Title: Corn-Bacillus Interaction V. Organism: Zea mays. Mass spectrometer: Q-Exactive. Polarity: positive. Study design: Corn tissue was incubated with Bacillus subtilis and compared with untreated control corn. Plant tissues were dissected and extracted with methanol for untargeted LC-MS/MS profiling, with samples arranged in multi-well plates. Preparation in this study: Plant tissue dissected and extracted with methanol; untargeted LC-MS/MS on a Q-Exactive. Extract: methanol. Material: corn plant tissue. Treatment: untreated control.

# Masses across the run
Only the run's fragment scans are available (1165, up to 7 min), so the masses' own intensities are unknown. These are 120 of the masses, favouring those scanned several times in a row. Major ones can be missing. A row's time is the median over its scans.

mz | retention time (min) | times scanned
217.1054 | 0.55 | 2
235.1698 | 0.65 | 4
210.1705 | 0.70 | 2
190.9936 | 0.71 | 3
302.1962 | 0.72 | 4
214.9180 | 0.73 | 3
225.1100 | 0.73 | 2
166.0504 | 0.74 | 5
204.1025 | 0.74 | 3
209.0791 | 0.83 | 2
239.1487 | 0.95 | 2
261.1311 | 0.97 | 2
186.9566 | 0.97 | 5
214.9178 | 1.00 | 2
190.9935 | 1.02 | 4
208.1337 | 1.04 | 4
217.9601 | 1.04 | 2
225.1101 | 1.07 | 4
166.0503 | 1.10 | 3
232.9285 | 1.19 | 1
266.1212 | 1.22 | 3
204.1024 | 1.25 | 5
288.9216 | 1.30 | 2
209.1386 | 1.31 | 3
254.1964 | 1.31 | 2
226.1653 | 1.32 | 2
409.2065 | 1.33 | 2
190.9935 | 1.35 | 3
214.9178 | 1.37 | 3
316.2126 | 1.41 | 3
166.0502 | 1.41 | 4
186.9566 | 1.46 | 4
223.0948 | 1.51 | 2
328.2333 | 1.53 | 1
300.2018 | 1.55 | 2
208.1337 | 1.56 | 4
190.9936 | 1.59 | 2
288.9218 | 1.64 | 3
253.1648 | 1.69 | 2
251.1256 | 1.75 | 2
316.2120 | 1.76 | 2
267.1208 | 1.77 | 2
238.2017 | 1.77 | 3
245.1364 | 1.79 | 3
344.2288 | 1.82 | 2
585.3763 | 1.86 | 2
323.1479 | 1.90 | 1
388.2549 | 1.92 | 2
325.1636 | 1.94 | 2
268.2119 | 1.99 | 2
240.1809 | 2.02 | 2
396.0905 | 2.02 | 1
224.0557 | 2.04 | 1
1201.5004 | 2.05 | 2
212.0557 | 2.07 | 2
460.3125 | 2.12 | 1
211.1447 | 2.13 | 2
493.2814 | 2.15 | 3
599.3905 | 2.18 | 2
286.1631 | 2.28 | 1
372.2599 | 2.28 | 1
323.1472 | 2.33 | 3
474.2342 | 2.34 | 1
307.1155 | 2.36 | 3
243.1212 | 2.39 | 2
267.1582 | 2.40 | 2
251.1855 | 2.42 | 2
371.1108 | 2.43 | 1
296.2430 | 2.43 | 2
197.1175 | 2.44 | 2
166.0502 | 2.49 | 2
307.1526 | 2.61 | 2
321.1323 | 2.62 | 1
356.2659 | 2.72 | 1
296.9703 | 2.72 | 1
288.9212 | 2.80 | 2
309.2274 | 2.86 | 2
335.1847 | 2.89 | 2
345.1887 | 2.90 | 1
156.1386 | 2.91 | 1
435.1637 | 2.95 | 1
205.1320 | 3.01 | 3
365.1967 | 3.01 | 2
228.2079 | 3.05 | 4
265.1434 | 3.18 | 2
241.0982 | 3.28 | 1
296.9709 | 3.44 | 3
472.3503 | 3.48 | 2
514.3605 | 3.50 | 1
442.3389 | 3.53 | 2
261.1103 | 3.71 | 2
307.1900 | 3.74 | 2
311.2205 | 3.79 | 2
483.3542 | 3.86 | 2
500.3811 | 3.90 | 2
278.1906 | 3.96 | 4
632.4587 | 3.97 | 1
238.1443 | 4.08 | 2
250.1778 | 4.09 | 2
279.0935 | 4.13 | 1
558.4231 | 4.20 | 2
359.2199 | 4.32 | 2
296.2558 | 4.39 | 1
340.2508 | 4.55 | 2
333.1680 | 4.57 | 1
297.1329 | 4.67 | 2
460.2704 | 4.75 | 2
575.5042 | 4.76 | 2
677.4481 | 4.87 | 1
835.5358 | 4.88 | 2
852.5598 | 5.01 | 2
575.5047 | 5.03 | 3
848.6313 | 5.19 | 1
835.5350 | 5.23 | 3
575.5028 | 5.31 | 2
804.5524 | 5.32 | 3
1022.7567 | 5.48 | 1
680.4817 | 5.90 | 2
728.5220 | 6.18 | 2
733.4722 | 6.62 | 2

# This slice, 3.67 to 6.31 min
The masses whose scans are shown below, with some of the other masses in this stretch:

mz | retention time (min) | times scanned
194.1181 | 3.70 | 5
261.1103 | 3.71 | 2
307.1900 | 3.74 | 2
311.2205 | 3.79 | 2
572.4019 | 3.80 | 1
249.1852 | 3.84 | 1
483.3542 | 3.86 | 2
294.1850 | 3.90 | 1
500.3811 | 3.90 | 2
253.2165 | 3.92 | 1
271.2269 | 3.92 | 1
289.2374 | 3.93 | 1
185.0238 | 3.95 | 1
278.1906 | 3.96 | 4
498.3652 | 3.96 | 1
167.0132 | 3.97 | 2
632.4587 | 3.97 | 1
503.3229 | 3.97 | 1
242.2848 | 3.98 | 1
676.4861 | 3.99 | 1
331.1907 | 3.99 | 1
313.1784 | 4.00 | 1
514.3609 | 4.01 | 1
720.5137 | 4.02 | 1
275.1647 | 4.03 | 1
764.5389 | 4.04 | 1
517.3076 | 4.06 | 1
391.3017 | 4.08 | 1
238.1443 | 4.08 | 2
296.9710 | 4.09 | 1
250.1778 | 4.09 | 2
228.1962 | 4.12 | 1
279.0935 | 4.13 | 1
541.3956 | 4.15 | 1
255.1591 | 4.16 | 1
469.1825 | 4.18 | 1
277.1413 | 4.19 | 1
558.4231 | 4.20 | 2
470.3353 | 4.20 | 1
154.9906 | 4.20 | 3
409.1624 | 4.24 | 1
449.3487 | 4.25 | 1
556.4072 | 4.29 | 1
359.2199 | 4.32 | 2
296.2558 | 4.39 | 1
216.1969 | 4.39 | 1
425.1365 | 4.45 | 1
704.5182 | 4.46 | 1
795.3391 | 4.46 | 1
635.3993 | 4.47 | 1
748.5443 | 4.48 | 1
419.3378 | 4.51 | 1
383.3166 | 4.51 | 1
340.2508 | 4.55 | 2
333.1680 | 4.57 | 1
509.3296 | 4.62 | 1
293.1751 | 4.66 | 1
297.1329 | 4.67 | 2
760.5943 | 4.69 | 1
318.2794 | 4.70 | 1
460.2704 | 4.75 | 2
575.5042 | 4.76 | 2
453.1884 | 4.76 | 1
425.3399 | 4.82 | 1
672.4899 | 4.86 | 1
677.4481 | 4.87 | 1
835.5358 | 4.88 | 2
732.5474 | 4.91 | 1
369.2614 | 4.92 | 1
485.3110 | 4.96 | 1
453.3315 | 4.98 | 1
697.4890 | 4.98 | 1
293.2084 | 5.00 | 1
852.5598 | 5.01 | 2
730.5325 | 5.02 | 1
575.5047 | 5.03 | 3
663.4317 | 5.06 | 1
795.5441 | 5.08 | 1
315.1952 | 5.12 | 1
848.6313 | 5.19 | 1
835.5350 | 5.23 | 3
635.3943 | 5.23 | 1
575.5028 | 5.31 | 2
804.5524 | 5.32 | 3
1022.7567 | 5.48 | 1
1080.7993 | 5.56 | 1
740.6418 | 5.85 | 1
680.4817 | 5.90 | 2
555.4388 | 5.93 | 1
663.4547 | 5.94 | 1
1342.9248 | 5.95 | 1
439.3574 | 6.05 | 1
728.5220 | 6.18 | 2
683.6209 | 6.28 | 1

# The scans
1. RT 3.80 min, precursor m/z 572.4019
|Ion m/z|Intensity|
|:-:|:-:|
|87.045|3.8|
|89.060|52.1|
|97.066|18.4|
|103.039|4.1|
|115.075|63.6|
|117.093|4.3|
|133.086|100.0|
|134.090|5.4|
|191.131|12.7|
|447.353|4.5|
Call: Composition C40H50N3+; not identified further. This ion alone may not settle the call. Some main peaks are unassigned, so the spectrum may be mixed.

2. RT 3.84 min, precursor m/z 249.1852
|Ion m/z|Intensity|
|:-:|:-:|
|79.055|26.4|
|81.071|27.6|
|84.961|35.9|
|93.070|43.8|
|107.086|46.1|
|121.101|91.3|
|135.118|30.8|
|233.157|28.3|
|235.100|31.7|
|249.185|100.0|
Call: Composition C16H25O2+; not identified further.

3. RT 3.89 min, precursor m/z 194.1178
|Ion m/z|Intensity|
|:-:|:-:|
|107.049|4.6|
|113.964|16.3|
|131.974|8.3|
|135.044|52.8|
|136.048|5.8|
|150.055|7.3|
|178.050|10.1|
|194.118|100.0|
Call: C11H16NO2+; most likely C11H15NO2 as [M+H]+. No structure assigned. (p = 0.73).
Fragment ions:
- 194.118 = C11H16NO2+ (precursor)
- 150.055 = C8H8NO2+ (C3H8 lost)
- 135.044 = C8H7O2+ (C3H9N lost)
- 107.049 = C7H7O+ (C4H9NO lost)

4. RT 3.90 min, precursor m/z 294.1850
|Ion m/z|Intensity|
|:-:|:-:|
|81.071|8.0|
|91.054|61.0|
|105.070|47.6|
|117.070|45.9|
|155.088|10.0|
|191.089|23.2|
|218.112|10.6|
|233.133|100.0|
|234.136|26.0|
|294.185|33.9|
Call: Ion formula probably C20H24NO+. (p = 0.72).
Fragment ions:
- 294.185 = C20H24NO+ (precursor)
- 233.133 = C18H17+ (C2H7NO lost)
- 117.070 = C9H9+
- 105.070 = C8H9+
- 91.054 = C7H7+
- 81.071 = C6H9+

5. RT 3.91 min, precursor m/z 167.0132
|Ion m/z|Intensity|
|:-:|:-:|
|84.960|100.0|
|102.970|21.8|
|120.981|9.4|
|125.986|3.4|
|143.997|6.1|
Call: Reads as inorganic or metal-containing ion. (p = 0.80)

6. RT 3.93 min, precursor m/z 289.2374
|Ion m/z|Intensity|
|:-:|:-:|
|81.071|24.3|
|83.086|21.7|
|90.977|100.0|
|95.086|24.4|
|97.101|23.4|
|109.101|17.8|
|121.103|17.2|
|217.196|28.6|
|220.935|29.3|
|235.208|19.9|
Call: Composition C16H33O4+; not identified further. This scan alone may not settle the call. Some main peaks are unassigned, so the spectrum may be mixed.

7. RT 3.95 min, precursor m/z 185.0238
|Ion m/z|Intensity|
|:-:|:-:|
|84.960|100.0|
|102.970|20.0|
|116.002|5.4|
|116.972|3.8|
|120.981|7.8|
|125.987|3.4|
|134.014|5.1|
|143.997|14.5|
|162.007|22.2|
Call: Reads as calcium adduct ion (CaC5H9N2O3+). (p = 0.93)

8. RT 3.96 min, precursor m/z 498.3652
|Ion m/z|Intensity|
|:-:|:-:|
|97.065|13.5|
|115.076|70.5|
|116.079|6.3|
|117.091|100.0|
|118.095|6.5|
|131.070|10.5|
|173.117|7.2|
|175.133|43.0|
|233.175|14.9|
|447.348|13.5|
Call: C24H52NO9+; most likely C24H48O9 as [M+NH4]+. No structure assigned. (p = 0.76).
Fragment ions:
- 233.175 = C12H25O4+
- 175.133 = C9H19O3+
- 173.117 = C9H17O3+
- 131.070 = C6H11O3+
- 117.091 = C6H13O2+
- 115.076 = C6H11O2+
- 97.065 = C6H9O+

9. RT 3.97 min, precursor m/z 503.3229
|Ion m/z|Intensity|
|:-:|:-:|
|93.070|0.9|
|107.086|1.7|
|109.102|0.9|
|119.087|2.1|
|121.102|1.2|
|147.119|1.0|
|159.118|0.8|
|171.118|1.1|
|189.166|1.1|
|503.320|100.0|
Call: Fragments with one fitting formula: 107.086 C8H11+, 93.070 C7H9+.

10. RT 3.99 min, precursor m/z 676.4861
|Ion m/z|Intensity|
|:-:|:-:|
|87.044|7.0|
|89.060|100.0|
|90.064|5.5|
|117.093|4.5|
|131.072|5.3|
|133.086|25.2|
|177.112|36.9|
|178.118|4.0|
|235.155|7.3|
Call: Tentatively CCCCCCCCOCCOCCOCCOCCOCCOCCOCCOCCOCCOCCOCCOCCO (C32H66O13, [M+NH4]+). (p = 0.69). Likely class: Organooxygen compounds.
Possible structures for C32H66O13 [M+NH4]+ (probability):
- CCCCCCCCOCCOCCOCCOCCOCCOCCOCCOCCOCCOCCOCCOCCO: 0.69
- other: 0.31
Fragment ions:
- 235.155 = C11H23O5+
- 177.112 = C8H17O4+
- 133.086 = C6H13O3+
- 89.060 = C4H9O2+
- 87.044 = C4H7O2+

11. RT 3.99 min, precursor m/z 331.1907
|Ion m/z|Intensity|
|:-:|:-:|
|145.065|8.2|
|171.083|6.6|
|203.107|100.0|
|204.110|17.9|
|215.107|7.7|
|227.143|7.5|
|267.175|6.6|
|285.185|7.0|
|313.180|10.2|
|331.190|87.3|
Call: Tentatively 15-Hydroxy-7-oxodehydroabietic acid, CC(C)(O)c1ccc2c(c1)C(=O)CC1C(C)(C(=O)O)CCCC21C (C20H26O4, [M+H]+). (p = 0.61). Likely class: Prenol lipids.
Possible structures for C20H26O4 [M+H]+ (probability):
- 15-Hydroxy-7-oxodehydroabietic acid, CC(C)(O)c1ccc2c(c1)C(=O)CC1C(C)(C(=O)O)CCCC21C: 0.61
- other: 0.39
Fragment ions:
- 331.190 = C20H27O4+ (precursor)
- 313.180 = C20H25O3+ (H2O lost)
- 285.185 = C19H25O2+ (CH2O2 lost)
- 267.175 = C19H23O+ (CH2O2 + H2O lost)
- 227.143 = C16H19O+
- 215.107 = C14H15O2+
- 203.107 = C13H15O2+
- 145.065 = C10H9O+

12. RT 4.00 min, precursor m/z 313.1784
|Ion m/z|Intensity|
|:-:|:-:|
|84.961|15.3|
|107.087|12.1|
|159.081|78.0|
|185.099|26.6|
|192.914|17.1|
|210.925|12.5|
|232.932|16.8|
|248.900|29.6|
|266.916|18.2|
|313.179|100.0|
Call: Composition C18H26NaO3+; not identified further. This ion alone may not settle the call.

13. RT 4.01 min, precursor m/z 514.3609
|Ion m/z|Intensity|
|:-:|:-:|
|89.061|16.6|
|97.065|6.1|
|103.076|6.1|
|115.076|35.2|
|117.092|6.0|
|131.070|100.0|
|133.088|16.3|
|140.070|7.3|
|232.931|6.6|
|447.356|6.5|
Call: Ion formula probably C24H52NO10+. (p = 0.51).
Possible structures for C24H48O10 [M+NH4]+ (probability):
- CCCCCCOCCOCCOCCOCCOCCOCCOCCOCCC(=O)OC: 0.31
- C=COCCOCCOCCOCCOCCOCCOCCOCCOCCOCCCC: 0.10
- CCCCCCOCCOCCOCCOCCOCCOCCOCCOCCOC(C)=O: 0.03
- other: 0.56
Fragment ions:
- 131.070 = C6H11O3+
- 115.076 = C6H11O2+
- 103.076 = C5H11O2+
- 97.065 = C6H9O+
- 89.061 = C4H9O2+

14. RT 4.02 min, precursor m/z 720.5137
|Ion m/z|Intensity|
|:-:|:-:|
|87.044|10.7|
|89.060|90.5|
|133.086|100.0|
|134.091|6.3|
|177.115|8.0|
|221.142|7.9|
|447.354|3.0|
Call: Fragments with one fitting formula: 133.086 C6H13O3+, 89.060 C4H9O2+, 87.044 C4H7O2+.

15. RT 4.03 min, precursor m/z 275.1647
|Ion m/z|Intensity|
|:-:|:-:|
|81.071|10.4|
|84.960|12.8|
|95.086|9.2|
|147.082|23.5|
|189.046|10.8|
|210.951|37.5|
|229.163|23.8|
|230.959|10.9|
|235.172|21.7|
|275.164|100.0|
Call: C17H23O3+; most likely C17H22O3 as [M+H]+. No structure assigned.

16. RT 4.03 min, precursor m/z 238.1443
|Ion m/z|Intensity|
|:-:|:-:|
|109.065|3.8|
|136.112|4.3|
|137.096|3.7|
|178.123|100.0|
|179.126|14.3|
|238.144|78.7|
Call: C13H20NO3+; most likely C13H19NO3 as [M+H]+. No structure assigned. (p = 0.77).
Fragment ions:
- 238.144 = C13H20NO3+ (precursor)
- 178.123 = C11H16NO+ (C2H4O2 lost)
- 136.112 = C9H14N+

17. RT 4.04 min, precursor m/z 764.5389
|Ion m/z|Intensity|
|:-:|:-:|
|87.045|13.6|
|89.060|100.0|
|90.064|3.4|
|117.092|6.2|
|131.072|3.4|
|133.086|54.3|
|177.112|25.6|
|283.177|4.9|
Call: Ion formula probably C36H78NO15+. (p = 0.65).
Possible structures for C36H74O15 [M+NH4]+ (probability):
- CCCCCCCCOCCOCCOCCOCCOCCOCCOCCOCCOCCOCCOCCOCCOCCOCCO: 0.43
- other: 0.57
Fragment ions:
- 177.112 = C8H17O4+
- 133.086 = C6H13O3+
- 89.060 = C4H9O2+

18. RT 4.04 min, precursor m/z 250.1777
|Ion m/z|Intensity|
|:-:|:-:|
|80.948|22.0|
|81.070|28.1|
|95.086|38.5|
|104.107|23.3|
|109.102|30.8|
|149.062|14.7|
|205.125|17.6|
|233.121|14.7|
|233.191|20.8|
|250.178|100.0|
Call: Composition C13H25NNaO2+; not identified further. This ion alone may not settle the call.

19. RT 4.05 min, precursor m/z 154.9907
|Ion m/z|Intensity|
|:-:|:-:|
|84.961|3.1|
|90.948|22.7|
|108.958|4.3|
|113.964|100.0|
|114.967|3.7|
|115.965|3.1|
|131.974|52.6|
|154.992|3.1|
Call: Reads as inorganic or metal-containing ion. (p = 0.80)

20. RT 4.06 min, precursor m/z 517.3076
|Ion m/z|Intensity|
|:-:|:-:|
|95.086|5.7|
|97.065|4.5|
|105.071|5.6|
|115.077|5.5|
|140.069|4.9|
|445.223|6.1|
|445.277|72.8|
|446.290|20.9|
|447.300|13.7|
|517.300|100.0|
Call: Fragments with one fitting formula: 97.065 C6H9O+, 95.086 C7H11+.

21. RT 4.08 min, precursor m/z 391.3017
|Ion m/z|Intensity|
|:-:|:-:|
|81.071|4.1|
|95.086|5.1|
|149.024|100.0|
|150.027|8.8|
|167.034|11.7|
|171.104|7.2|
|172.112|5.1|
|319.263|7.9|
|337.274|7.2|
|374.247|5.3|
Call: Fragments with one fitting formula: 172.112 C12H14N+, 95.086 C7H11+.

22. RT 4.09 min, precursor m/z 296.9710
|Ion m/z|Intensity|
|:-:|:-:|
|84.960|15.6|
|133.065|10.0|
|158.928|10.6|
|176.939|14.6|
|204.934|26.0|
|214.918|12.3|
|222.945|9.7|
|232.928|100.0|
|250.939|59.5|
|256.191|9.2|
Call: Reads as inorganic or metal-containing ion. (p = 0.80)

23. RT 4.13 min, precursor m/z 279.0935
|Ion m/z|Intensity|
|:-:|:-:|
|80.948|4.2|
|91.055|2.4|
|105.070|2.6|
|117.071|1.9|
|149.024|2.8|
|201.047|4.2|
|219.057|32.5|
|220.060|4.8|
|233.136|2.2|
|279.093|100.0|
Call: Ion formula probably C18H16OP+.

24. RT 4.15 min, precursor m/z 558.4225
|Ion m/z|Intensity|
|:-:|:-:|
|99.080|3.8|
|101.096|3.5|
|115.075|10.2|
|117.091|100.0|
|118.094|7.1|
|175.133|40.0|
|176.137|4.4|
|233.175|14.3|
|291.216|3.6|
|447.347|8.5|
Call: Tentatively PPG (9), CC(O)COC(C)COC(C)COC(C)COC(C)COC(C)COC(C)COC(C)COC(C)CO (C27H56O10, [M+NH4]+). (p = 0.67).
Possible structures for C27H56O10 [M+NH4]+ (probability):
- PPG (9), CC(O)COC(C)COC(C)COC(C)COC(C)COC(C)COC(C)COC(C)COC(C)CO: 0.67
- other: 0.33
Fragment ions:
- 233.175 = C12H25O4+
- 175.133 = C9H19O3+
- 117.091 = C6H13O2+
- 115.075 = C6H11O2+

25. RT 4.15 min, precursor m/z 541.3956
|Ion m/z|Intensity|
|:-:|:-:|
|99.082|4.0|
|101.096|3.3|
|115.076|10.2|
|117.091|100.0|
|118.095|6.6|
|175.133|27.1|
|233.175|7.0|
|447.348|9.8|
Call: Appears at about the same time as scan 24, and the two masses fit one molecule, C27H56O10, as [M+NH4]+ there and [M+H]+ here. Tentatively PPG (9), CC(O)COC(C)COC(C)COC(C)COC(C)COC(C)COC(C)COC(C)COC(C)CO (C27H56O10, [M+H]+). (p = 0.67).
Possible structures for C27H56O10 [M+H]+ (probability):
- PPG (9), CC(O)COC(C)COC(C)COC(C)COC(C)COC(C)COC(C)COC(C)COC(C)CO: 0.67
- other: 0.33
Fragment ions:
- 233.175 = C12H25O4+
- 175.133 = C9H19O3+
- 117.091 = C6H13O2+
- 115.076 = C6H11O2+

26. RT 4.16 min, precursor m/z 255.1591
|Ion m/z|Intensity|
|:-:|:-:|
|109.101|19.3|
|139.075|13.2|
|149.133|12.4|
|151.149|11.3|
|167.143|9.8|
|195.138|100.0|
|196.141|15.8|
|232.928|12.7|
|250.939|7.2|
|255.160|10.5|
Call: C14H23O4+; most likely C14H22O4 as [M+H]+. No structure assigned. (p = 0.88).
Fragment ions:
- 255.160 = C14H23O4+ (precursor)
- 195.138 = C12H19O2+ (C2H4O2 lost)
- 167.143 = C11H19O+ (C3H4O3 lost)
- 151.149 = C11H19+
- 149.133 = C11H17+
- 139.075 = C8H11O2+
- 109.101 = C8H13+

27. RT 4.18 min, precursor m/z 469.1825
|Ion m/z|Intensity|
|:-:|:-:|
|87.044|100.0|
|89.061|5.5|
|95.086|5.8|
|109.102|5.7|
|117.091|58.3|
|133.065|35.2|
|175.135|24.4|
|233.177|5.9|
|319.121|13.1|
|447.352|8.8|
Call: Ion formula probably C24H30NaO8+. This ion alone may not settle the call. (p = 0.71).
Fragment ions:
- 133.065 = C9H9O+
- 117.091 = C6H13O2+
- 109.102 = C8H13+
- 95.086 = C7H11+
- 89.061 = C4H9O2+
- 87.044 = C4H7O2+

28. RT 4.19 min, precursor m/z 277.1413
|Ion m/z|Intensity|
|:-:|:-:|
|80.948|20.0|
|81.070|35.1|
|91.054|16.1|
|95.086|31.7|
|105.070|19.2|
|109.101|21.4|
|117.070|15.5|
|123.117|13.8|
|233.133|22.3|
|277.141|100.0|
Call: Comes out with scan 26, and the two masses fit one molecule, C14H22O4, as [M+H]+ there and [M+Na]+ here. That would make the ion C14H22NaO4+.
Fragment ions:
- 277.141 = C14H22NaO4+ (precursor)
- 123.117 = C9H15+
- 117.070 = C9H9+
- 109.101 = C8H13+
- 105.070 = C8H9+
- 95.086 = C7H11+
- 91.054 = C7H7+
- 81.070 = C6H9+

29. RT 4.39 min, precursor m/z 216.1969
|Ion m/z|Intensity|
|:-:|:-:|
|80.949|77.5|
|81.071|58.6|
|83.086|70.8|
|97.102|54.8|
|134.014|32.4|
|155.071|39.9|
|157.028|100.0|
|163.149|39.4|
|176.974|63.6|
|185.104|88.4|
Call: Composition C12H26NO2+; not identified further. Some main peaks are unassigned, so the spectrum may be mixed.

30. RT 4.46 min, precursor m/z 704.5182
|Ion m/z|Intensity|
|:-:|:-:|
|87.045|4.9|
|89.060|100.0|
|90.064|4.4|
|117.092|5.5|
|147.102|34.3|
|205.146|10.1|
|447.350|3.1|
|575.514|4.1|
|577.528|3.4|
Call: C34H74NO13+; most likely C34H70O13 as [M+NH4]+. No structure assigned. (p = 0.95). Likely class: Organooxygen compounds.
Fragment ions:
- 205.146 = C13H19NO+•
- 147.102 = C7H15O3+
- 89.060 = C4H9O2+
- 87.045 = C4H7O2+

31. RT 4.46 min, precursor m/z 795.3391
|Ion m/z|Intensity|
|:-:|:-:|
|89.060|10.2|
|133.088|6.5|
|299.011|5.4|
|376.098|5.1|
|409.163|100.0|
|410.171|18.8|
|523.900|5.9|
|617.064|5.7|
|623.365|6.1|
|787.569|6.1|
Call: Composition C44H52NaO12+; not identified further. (p = 0.90).
Fragment ions:
- 409.163 = C22H26NaO6+

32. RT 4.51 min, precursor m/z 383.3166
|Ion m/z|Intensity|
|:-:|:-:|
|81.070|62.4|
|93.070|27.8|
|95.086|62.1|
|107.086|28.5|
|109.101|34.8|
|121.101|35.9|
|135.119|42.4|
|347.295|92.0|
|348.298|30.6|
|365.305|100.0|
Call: C23H43O4+; most likely C23H42O4 as [M+H]+. No structure assigned. (p = 0.88).
Fragment ions:
- 365.305 = C23H41O3+ (H2O lost)
- 347.295 = C23H39O2+ (2 H2O lost)
- 121.101 = C9H13+
- 109.101 = C8H13+
- 107.086 = C8H11+
- 95.086 = C7H11+
- 93.070 = C7H9+
- 81.070 = C6H9+

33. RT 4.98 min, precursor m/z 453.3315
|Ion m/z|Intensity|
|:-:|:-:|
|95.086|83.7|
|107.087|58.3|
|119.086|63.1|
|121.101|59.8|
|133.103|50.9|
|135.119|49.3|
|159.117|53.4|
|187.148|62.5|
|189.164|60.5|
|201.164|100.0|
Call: Fragments with one fitting formula: 159.117 C12H15+, 121.101 C9H13+, 119.086 C9H11+, 95.086 C7H11+.

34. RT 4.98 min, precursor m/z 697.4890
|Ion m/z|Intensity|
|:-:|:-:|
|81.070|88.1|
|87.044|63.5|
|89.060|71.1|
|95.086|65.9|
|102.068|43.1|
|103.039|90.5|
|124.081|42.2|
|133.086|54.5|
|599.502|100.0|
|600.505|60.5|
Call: Fragments with one fitting formula: 133.086 C6H13O3+, 103.039 C4H7O3+, 89.060 C4H9O2+, 87.044 C4H7O2+, 81.070 C6H9+.

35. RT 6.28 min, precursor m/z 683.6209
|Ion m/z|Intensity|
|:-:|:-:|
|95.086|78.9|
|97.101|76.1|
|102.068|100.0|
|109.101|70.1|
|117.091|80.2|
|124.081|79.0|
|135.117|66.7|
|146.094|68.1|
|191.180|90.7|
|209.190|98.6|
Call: Fragments with one fitting formula: 135.117 C10H15+, 117.091 C6H13O2+, 109.101 C8H13+, 97.101 C7H13+, 95.086 C7H11+.

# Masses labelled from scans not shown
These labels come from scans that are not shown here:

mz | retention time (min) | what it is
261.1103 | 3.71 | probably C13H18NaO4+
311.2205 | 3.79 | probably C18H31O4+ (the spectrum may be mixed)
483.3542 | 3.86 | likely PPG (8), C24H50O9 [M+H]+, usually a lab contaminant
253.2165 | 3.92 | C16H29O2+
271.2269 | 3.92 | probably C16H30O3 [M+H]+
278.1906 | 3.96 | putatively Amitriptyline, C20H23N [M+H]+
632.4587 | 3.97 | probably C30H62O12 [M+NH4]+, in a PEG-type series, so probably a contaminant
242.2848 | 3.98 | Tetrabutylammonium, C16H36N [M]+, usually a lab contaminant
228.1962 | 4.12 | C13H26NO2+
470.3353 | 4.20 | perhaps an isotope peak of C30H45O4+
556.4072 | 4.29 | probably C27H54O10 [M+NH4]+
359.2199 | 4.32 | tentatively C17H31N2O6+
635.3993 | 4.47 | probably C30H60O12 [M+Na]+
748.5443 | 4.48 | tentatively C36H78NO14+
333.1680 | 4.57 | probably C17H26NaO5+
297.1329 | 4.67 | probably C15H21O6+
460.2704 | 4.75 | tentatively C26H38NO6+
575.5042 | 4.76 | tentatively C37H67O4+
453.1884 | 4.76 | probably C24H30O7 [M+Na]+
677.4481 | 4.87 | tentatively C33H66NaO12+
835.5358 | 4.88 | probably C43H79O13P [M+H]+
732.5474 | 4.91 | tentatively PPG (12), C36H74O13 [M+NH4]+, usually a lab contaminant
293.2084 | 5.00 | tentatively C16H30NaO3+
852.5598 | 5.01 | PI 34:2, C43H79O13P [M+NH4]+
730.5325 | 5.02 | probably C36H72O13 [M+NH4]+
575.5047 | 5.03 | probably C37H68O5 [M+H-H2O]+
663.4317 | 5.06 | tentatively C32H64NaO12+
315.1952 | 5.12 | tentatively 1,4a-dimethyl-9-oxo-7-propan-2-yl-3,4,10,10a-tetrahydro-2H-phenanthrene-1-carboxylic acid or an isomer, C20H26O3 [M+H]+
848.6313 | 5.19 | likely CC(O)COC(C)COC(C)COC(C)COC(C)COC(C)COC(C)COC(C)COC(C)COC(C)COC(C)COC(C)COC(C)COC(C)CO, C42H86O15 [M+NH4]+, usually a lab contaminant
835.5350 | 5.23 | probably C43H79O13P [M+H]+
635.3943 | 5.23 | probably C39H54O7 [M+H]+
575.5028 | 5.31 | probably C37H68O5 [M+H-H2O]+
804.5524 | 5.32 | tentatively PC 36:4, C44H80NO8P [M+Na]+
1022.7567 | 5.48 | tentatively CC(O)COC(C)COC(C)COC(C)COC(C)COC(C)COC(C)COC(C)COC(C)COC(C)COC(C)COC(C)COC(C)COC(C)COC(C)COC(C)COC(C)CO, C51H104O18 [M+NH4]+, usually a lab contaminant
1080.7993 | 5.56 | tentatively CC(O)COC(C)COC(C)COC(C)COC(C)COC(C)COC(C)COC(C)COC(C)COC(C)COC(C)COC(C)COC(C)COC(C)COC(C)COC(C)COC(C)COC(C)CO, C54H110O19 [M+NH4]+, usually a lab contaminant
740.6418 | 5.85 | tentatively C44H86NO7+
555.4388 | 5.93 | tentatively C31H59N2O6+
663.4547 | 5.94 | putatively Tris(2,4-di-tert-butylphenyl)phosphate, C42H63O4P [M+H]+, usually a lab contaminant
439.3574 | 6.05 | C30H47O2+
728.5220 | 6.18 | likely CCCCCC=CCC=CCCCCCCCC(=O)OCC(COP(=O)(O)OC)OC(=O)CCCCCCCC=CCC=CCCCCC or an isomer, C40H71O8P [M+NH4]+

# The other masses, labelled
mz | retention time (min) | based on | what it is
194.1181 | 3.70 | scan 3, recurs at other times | probably C11H15NO2 [M+H]+ (perhaps background, or a peak's tail)
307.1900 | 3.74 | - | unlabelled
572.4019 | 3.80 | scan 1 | probably C40H50N3+ (the spectrum may be mixed)
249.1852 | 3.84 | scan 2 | probably C16H25O2+
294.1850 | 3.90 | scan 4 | tentatively C20H24NO+
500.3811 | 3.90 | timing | probably [M+NH4]+ of the molecule that gives 483.3542 (likely PPG (8)), usually a lab contaminant
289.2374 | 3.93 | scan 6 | probably C16H33O4+ (the spectrum may be mixed)
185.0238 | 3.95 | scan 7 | probably a calcium adduct ion
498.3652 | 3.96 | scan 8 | probably C24H48O9 [M+NH4]+
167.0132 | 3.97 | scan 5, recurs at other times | probably an inorganic or metal-containing ion (perhaps background, or a peak's tail)
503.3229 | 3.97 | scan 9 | unlabelled
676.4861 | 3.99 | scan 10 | tentatively CCCCCCCCOCCOCCOCCOCCOCCOCCOCCOCCOCCOCCOCCOCCO, C32H66O13 [M+NH4]+, usually a lab contaminant
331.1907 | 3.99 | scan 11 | tentatively 15-Hydroxy-7-oxodehydroabietic acid, C20H26O4 [M+H]+
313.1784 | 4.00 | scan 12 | probably C18H26NaO3+
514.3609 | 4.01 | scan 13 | tentatively C24H52NO10+
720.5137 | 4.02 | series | probably a PEG-type polymer or detergent, one of a series with steps of C2H4O
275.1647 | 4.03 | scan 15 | probably C17H22O3 [M+H]+
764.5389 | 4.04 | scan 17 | tentatively C36H78NO15+, in a PEG-type series, so probably a contaminant
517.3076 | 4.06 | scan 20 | unlabelled
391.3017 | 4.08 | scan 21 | unlabelled
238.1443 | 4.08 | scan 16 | probably C13H19NO3 [M+H]+
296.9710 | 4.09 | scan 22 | probably an inorganic or metal-containing ion
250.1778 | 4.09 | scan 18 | probably C13H25NNaO2+
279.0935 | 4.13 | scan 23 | tentatively C18H16OP+
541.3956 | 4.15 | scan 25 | tentatively PPG (9), C27H56O10 [M+H]+, usually a lab contaminant
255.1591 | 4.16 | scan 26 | probably C14H22O4 [M+H]+
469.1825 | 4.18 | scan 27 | tentatively C24H30NaO8+
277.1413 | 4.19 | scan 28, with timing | probably [M+Na]+ of the molecule that gives 255.1591 (C14H22O4)
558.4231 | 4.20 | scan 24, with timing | probably [M+NH4]+ of the molecule that gives 541.3956 (tentatively PPG (9)), usually a lab contaminant
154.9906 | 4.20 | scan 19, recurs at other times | probably an inorganic or metal-containing ion (perhaps background, or a peak's tail)
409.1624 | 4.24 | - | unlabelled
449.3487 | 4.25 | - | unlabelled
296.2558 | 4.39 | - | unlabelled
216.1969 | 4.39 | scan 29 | probably C12H26NO2+ (the spectrum may be mixed)
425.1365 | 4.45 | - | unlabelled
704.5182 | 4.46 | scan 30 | probably C34H70O13 [M+NH4]+
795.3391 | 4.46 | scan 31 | C44H52NaO12+
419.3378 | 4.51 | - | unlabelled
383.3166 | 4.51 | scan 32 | probably C23H42O4 [M+H]+
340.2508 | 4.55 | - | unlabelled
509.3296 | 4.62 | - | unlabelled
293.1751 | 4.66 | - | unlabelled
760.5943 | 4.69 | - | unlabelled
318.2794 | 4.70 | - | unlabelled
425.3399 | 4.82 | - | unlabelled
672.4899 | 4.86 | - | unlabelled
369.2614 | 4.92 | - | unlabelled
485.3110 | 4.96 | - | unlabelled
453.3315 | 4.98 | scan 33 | unlabelled
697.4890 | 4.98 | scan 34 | unlabelled
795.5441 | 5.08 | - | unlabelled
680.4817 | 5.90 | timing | probably [M+NH4]+ of the molecule that gives 663.4547 (putatively Tris(2,4-di-tert-butylphenyl)phosphate), usually a lab contaminant
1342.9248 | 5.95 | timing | probably [2M+NH4]+ of the molecule that gives 663.4547 (putatively Tris(2,4-di-tert-butylphenyl)phosphate), usually a lab contaminant
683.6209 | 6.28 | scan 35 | unlabelled

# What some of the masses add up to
- At 3.86 min, 2 masses probably come from one molecule, likely PPG (8) (C24H50O9), usually a lab contaminant: 483.3542 [M+H]+ and 500.3811 [M+NH4]+.
- At 4.15 min, 2 masses probably come from one molecule, tentatively PPG (9) (C27H56O10), usually a lab contaminant: 541.3956 [M+H]+ and 558.4231 [M+NH4]+.
- At 4.16 min, 2 masses probably come from one molecule, C14H22O4: 255.1591 [M+H]+ and 277.1413 [M+Na]+.
- At 5.94 min, 3 masses probably come from one molecule, putatively Tris(2,4-di-tert-butylphenyl)phosphate (C42H63O4P), usually a lab contaminant: 663.4547 [M+H]+, 680.4817 [M+NH4]+ and 1342.9248 [2M+NH4]+.